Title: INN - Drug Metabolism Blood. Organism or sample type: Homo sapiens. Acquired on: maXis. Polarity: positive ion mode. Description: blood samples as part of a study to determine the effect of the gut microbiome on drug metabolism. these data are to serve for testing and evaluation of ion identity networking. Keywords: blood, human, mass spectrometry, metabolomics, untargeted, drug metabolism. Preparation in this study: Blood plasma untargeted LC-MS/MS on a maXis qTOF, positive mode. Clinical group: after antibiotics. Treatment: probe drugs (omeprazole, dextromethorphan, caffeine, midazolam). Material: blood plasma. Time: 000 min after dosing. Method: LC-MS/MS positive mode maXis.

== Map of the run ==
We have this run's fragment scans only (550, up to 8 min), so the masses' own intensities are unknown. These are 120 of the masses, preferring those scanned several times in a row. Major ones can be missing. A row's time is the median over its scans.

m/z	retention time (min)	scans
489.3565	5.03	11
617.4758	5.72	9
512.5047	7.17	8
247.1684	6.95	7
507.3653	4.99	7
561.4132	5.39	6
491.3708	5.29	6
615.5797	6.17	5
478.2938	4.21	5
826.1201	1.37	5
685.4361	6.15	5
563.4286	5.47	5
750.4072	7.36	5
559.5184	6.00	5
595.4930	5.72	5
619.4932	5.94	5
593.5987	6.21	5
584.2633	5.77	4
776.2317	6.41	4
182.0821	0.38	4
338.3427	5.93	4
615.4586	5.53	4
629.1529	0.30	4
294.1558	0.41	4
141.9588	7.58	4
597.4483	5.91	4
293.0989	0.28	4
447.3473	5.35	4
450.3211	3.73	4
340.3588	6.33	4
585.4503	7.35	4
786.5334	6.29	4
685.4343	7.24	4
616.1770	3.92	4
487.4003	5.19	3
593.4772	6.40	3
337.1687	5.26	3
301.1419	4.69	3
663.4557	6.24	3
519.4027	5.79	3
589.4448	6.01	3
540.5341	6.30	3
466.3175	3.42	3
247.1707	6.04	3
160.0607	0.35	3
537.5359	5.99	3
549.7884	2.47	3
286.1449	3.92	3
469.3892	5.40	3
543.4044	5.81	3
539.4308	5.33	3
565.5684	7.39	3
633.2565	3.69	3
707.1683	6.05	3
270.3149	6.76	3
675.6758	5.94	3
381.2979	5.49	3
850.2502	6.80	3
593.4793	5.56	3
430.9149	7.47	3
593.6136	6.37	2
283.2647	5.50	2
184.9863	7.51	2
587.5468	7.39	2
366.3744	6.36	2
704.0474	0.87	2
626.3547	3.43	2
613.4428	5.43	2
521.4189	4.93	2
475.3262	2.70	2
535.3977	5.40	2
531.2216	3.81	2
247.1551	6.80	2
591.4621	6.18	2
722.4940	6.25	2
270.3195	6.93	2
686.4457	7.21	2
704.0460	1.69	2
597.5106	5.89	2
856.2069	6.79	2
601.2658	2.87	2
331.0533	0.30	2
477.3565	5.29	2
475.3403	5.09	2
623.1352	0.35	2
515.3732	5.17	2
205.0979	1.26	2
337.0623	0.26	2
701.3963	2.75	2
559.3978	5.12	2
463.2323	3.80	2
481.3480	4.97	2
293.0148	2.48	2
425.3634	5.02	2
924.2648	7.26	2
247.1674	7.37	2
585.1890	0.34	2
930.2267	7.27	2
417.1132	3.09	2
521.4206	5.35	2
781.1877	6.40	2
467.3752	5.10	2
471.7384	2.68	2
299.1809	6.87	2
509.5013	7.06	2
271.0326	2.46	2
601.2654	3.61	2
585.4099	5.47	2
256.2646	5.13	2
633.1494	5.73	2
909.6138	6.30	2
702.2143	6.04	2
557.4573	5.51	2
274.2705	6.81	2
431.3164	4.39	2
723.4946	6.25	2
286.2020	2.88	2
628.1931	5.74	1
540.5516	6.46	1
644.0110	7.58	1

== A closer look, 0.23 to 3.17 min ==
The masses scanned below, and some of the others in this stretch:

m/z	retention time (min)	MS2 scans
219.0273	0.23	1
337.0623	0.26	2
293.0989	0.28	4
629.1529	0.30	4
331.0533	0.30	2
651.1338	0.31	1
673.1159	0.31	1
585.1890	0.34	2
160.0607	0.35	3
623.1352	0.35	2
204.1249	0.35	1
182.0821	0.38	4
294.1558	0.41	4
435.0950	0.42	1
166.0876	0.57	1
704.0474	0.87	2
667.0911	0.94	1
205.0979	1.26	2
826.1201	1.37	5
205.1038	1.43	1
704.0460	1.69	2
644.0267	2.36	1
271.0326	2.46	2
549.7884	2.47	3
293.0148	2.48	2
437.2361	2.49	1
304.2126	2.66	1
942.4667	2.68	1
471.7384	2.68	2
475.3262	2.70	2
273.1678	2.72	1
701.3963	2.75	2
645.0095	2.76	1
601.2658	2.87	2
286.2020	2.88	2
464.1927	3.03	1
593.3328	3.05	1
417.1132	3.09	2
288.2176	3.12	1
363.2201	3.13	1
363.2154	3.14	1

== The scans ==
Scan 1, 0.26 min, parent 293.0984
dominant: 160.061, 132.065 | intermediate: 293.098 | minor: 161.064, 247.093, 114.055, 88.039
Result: Neutral formula C10H16N2O8 ([M+H]+); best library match EDTA, SMILES O=C(O)CN(CCN(CC(=O)O)CC(=O)O)CC(=O)O.
Peak formulas, by exact mass: 88.039: C3H6NO2+; 114.055: C5H8NO2+; 132.065: C5H10NO3+; 160.061: C6H10NO4+; 247.093: C9H15N2O6+; 293.098: C10H17N2O8+ (precursor)

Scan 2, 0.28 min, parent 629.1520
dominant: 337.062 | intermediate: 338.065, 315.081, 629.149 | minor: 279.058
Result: Tentative formulas, best first: C30H29O15+, score 0.33.

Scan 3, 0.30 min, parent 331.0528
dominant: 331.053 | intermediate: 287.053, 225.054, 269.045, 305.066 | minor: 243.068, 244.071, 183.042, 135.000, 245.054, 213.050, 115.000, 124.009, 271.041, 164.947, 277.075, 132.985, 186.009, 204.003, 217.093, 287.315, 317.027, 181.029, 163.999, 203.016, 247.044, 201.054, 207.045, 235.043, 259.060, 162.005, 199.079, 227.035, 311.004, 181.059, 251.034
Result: Appears at about the same time as scan 1, and the two masses fit one molecule, C10H16N2O8, as [M+H]+ there and [M+K]+ here. That would make the ion C10H16KN2O8+.

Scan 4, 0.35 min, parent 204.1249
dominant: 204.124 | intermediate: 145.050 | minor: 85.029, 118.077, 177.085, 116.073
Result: Best ion formula, uncertain: C9H18NO4+. A better scan would help confirm this. (p = 0.89).
Peak formulas, by exact mass: 85.029: C4H5O2+; 145.050: C6H9O4+; 204.124: C9H18NO4+ (precursor)

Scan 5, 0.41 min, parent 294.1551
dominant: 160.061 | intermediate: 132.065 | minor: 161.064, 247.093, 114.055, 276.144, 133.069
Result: Likely formula C12H23NO7 ([M+H]+, ion C12H24NO7+). (p = 0.77).
Peak formulas, by exact mass: 132.065: C5H10NO3+; 160.061: C6H10NO4+

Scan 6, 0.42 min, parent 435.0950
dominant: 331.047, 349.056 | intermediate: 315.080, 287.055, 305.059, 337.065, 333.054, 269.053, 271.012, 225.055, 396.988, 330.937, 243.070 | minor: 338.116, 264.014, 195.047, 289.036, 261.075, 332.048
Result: Tentative formulas, best first: C21H20N2NaO5S+, score 0.08.

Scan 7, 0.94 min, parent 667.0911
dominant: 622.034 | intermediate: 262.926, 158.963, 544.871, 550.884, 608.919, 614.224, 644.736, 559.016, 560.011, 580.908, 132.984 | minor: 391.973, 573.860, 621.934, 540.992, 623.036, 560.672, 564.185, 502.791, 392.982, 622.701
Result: Mass differences fit C2H7N to 622.034.

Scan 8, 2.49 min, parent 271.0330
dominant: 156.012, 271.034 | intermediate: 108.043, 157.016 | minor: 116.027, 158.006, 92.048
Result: [M+H]+, C9H10N4O2S2, Cc1nnc(NS(=O)(=O)c2ccc(N)cc2)s1, sulfamethizole [level 2]. Compound class: Benzenoids > Benzene and substituted derivatives.
Peak formulas, by exact mass: 92.048: C6H6N+; 108.043: C6H6NO+; 116.027: C3H6N3S+; 156.012: C6H6NO2S+; 271.034: C9H11N4O2S2+ (precursor)

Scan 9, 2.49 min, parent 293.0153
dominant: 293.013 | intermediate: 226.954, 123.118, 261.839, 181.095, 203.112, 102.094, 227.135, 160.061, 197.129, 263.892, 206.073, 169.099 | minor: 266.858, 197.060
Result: Elutes with scan 8, and together they fit one molecule, C9H10N4O2S2, as [M+H]+ there and [M+Na]+ here. That would make the ion C9H10N4NaO2S2+.

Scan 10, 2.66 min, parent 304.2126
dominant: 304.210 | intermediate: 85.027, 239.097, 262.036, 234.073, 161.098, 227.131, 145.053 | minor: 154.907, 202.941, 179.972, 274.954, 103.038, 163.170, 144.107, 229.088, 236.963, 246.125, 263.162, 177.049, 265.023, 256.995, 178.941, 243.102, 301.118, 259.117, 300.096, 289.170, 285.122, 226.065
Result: Ion formula C15H30NO5+; adduct and structure open. A better scan would help confirm this.

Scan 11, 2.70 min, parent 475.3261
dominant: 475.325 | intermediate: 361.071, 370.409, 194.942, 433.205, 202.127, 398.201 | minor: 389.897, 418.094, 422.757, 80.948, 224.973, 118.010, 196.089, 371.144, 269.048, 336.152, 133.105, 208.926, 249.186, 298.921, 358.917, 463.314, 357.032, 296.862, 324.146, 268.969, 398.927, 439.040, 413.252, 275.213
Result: Ion formula C24H44N4NaO4+; adduct and structure open. This ion alone may not settle the call.

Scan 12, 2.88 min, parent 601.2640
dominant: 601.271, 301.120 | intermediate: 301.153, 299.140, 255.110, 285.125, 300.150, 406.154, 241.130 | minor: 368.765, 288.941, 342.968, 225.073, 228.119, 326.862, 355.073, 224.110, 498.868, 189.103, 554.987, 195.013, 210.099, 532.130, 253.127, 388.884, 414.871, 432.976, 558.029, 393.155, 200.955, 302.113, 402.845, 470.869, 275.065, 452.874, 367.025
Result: Best ion formula, uncertain: C33H37N4O7+. A better scan would help confirm this. (p = 0.69).
Peak formulas, by exact mass: 189.103: C11H13N2O+; 228.119: C6H18N3O6+; 300.150: C20H18N3+; 302.113: C15H16N3O4+; 355.073: C21H11N2O4+; 406.154: C26H20N3O2+; 601.271: C33H37N4O7+ (precursor)

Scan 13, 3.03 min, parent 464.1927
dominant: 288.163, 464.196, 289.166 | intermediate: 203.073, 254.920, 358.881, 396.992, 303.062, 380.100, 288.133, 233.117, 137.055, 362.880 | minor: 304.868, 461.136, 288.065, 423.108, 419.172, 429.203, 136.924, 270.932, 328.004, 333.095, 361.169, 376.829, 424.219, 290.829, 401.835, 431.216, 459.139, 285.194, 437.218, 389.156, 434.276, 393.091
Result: Likely formula C23H29NO9 ([M+H]+, ion C23H30NO9+). (p = 0.91). Likely class: Organooxygen compounds. A better scan would help confirm this.
Ranked candidates for C23H29NO9 [M+H]+: COc1cc(C=CC=CC(=O)N2CCCCC2)ccc1OC1OC(C(=O)O)C(O)C(O)C1O (in silico): 0.19; COc1ccc(C=CC=CC(=O)N2CCCCC2)cc1OC1OC(C(=O)O)C(O)C(O)C1O (in silico): 0.03; none of these: 0.78
Peak formulas, by exact mass: 233.117: C14H17O3+; 288.163: C17H22NO3+; 289.166: C14H25O6+; 333.095: C17H17O7+; 361.169: C20H25O6+; 380.100: C17H18NO9+; 389.156: C21H25O7+; 419.172: C22H27O8+; 464.196: C23H30NO9+ (precursor)

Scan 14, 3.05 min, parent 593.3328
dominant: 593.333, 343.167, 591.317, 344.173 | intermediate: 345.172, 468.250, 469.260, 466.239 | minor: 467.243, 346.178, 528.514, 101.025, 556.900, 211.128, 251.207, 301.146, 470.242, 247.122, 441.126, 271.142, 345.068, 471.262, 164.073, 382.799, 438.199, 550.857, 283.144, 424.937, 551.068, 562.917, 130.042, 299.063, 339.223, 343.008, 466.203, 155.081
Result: Likely formula C33H44N4O6 ([M+H]+, ion C33H45N4O6+). (p = 0.84). Likely class: Tetrapyrroles and derivatives.
Ranked candidates for C33H44N4O6 [M+H]+: CCC1=C(C)C(=O)NC1CC1=NC(=Cc2[nH]c(CC3NC(=O)C(CC)C3C)c(C)c2CCC(=O)O)C(CCC(=O)O)=C1C (in silico): 0.12; CCC=C(C)C(Cc1[nH]c(C=C2N=C(CC3NC(=O)C(C)=C3CC)C(C)=C2CCC(=O)O)c(CCC(=O)O)c1C)NC=O: 0.04; none of these: 0.84
Peak formulas, by exact mass: 469.260: C28H37O6+; 593.333: C33H45N4O6+ (precursor)

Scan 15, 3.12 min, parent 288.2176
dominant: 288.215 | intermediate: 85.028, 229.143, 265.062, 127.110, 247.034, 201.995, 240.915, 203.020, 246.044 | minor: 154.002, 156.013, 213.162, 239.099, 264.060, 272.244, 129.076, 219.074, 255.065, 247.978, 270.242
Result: Ion formula C15H30NO4+; adduct and structure open.

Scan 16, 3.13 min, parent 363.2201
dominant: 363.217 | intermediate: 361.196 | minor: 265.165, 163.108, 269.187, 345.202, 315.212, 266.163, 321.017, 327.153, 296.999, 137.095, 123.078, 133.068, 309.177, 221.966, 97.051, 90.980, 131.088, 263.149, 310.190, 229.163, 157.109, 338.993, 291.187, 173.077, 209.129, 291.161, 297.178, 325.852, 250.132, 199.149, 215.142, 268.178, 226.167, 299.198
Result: Best ion formula, uncertain: C21H31O5+. A better scan would help confirm this.

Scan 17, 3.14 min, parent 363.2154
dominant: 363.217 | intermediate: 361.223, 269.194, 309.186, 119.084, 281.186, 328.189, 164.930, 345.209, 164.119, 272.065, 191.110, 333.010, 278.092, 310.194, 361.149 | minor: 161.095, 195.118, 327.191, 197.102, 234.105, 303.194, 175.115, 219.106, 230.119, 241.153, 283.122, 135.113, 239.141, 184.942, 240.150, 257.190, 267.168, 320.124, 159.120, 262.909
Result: Best ion formula, uncertain: C21H31O5+.

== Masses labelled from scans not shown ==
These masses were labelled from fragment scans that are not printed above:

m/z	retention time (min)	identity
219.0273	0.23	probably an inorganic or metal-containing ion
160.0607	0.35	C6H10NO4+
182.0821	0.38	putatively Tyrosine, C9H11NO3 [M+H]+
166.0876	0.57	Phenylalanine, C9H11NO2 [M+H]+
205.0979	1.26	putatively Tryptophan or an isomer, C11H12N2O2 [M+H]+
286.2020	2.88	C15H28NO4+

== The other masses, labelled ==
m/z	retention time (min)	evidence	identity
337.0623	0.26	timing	probably [M+2Na-H]+ of the molecule that gives 293.0989 (putatively EDTA), usually a lab contaminant
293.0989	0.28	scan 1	putatively EDTA, C10H16N2O8 [M+H]+, usually a lab contaminant
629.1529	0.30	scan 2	unlabelled
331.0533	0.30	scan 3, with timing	probably [M+K]+ of the molecule that gives 293.0989 (putatively EDTA), usually a lab contaminant
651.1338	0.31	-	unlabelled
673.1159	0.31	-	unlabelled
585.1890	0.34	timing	probably [2M+H]+ of the molecule that gives 293.0989 (putatively EDTA), usually a lab contaminant
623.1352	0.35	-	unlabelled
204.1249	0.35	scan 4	tentatively C9H18NO4+
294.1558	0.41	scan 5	probably C12H23NO7 [M+H]+
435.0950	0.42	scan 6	unlabelled
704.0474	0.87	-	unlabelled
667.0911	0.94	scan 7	unlabelled
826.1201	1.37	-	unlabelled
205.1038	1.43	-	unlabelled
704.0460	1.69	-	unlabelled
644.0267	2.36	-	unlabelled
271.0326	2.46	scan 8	putatively sulfamethizole, C9H10N4O2S2 [M+H]+, often an added standard
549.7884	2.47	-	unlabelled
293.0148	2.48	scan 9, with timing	probably [M+Na]+ of the molecule that gives 271.0326 (putatively sulfamethizole), often an added standard
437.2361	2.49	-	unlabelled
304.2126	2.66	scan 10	probably C15H30NO5+
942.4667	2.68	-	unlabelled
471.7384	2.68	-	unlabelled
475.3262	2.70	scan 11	probably C24H44N4NaO4+
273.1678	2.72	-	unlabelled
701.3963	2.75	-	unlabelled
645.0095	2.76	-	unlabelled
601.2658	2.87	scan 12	tentatively C33H37N4O7+
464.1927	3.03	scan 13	probably C23H29NO9 [M+H]+
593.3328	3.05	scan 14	probably C33H44N4O6 [M+H]+
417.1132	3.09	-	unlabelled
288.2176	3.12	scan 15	probably C15H30NO4+
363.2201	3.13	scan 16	tentatively C21H31O5+
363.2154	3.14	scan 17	tentatively C21H31O5+

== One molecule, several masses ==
- At 0.28 min, 4 masses probably come from one molecule, putatively EDTA (C10H16N2O8), usually a lab contaminant: 293.0989 [M+H]+, 331.0533 [M+K]+, 337.0623 [M+2Na-H]+ and 585.1890 [2M+H]+.
- At 2.46 min, 2 masses probably come from one molecule, putatively sulfamethizole (C9H10N4O2S2), often an added standard: 271.0326 [M+H]+ and 293.0148 [M+Na]+.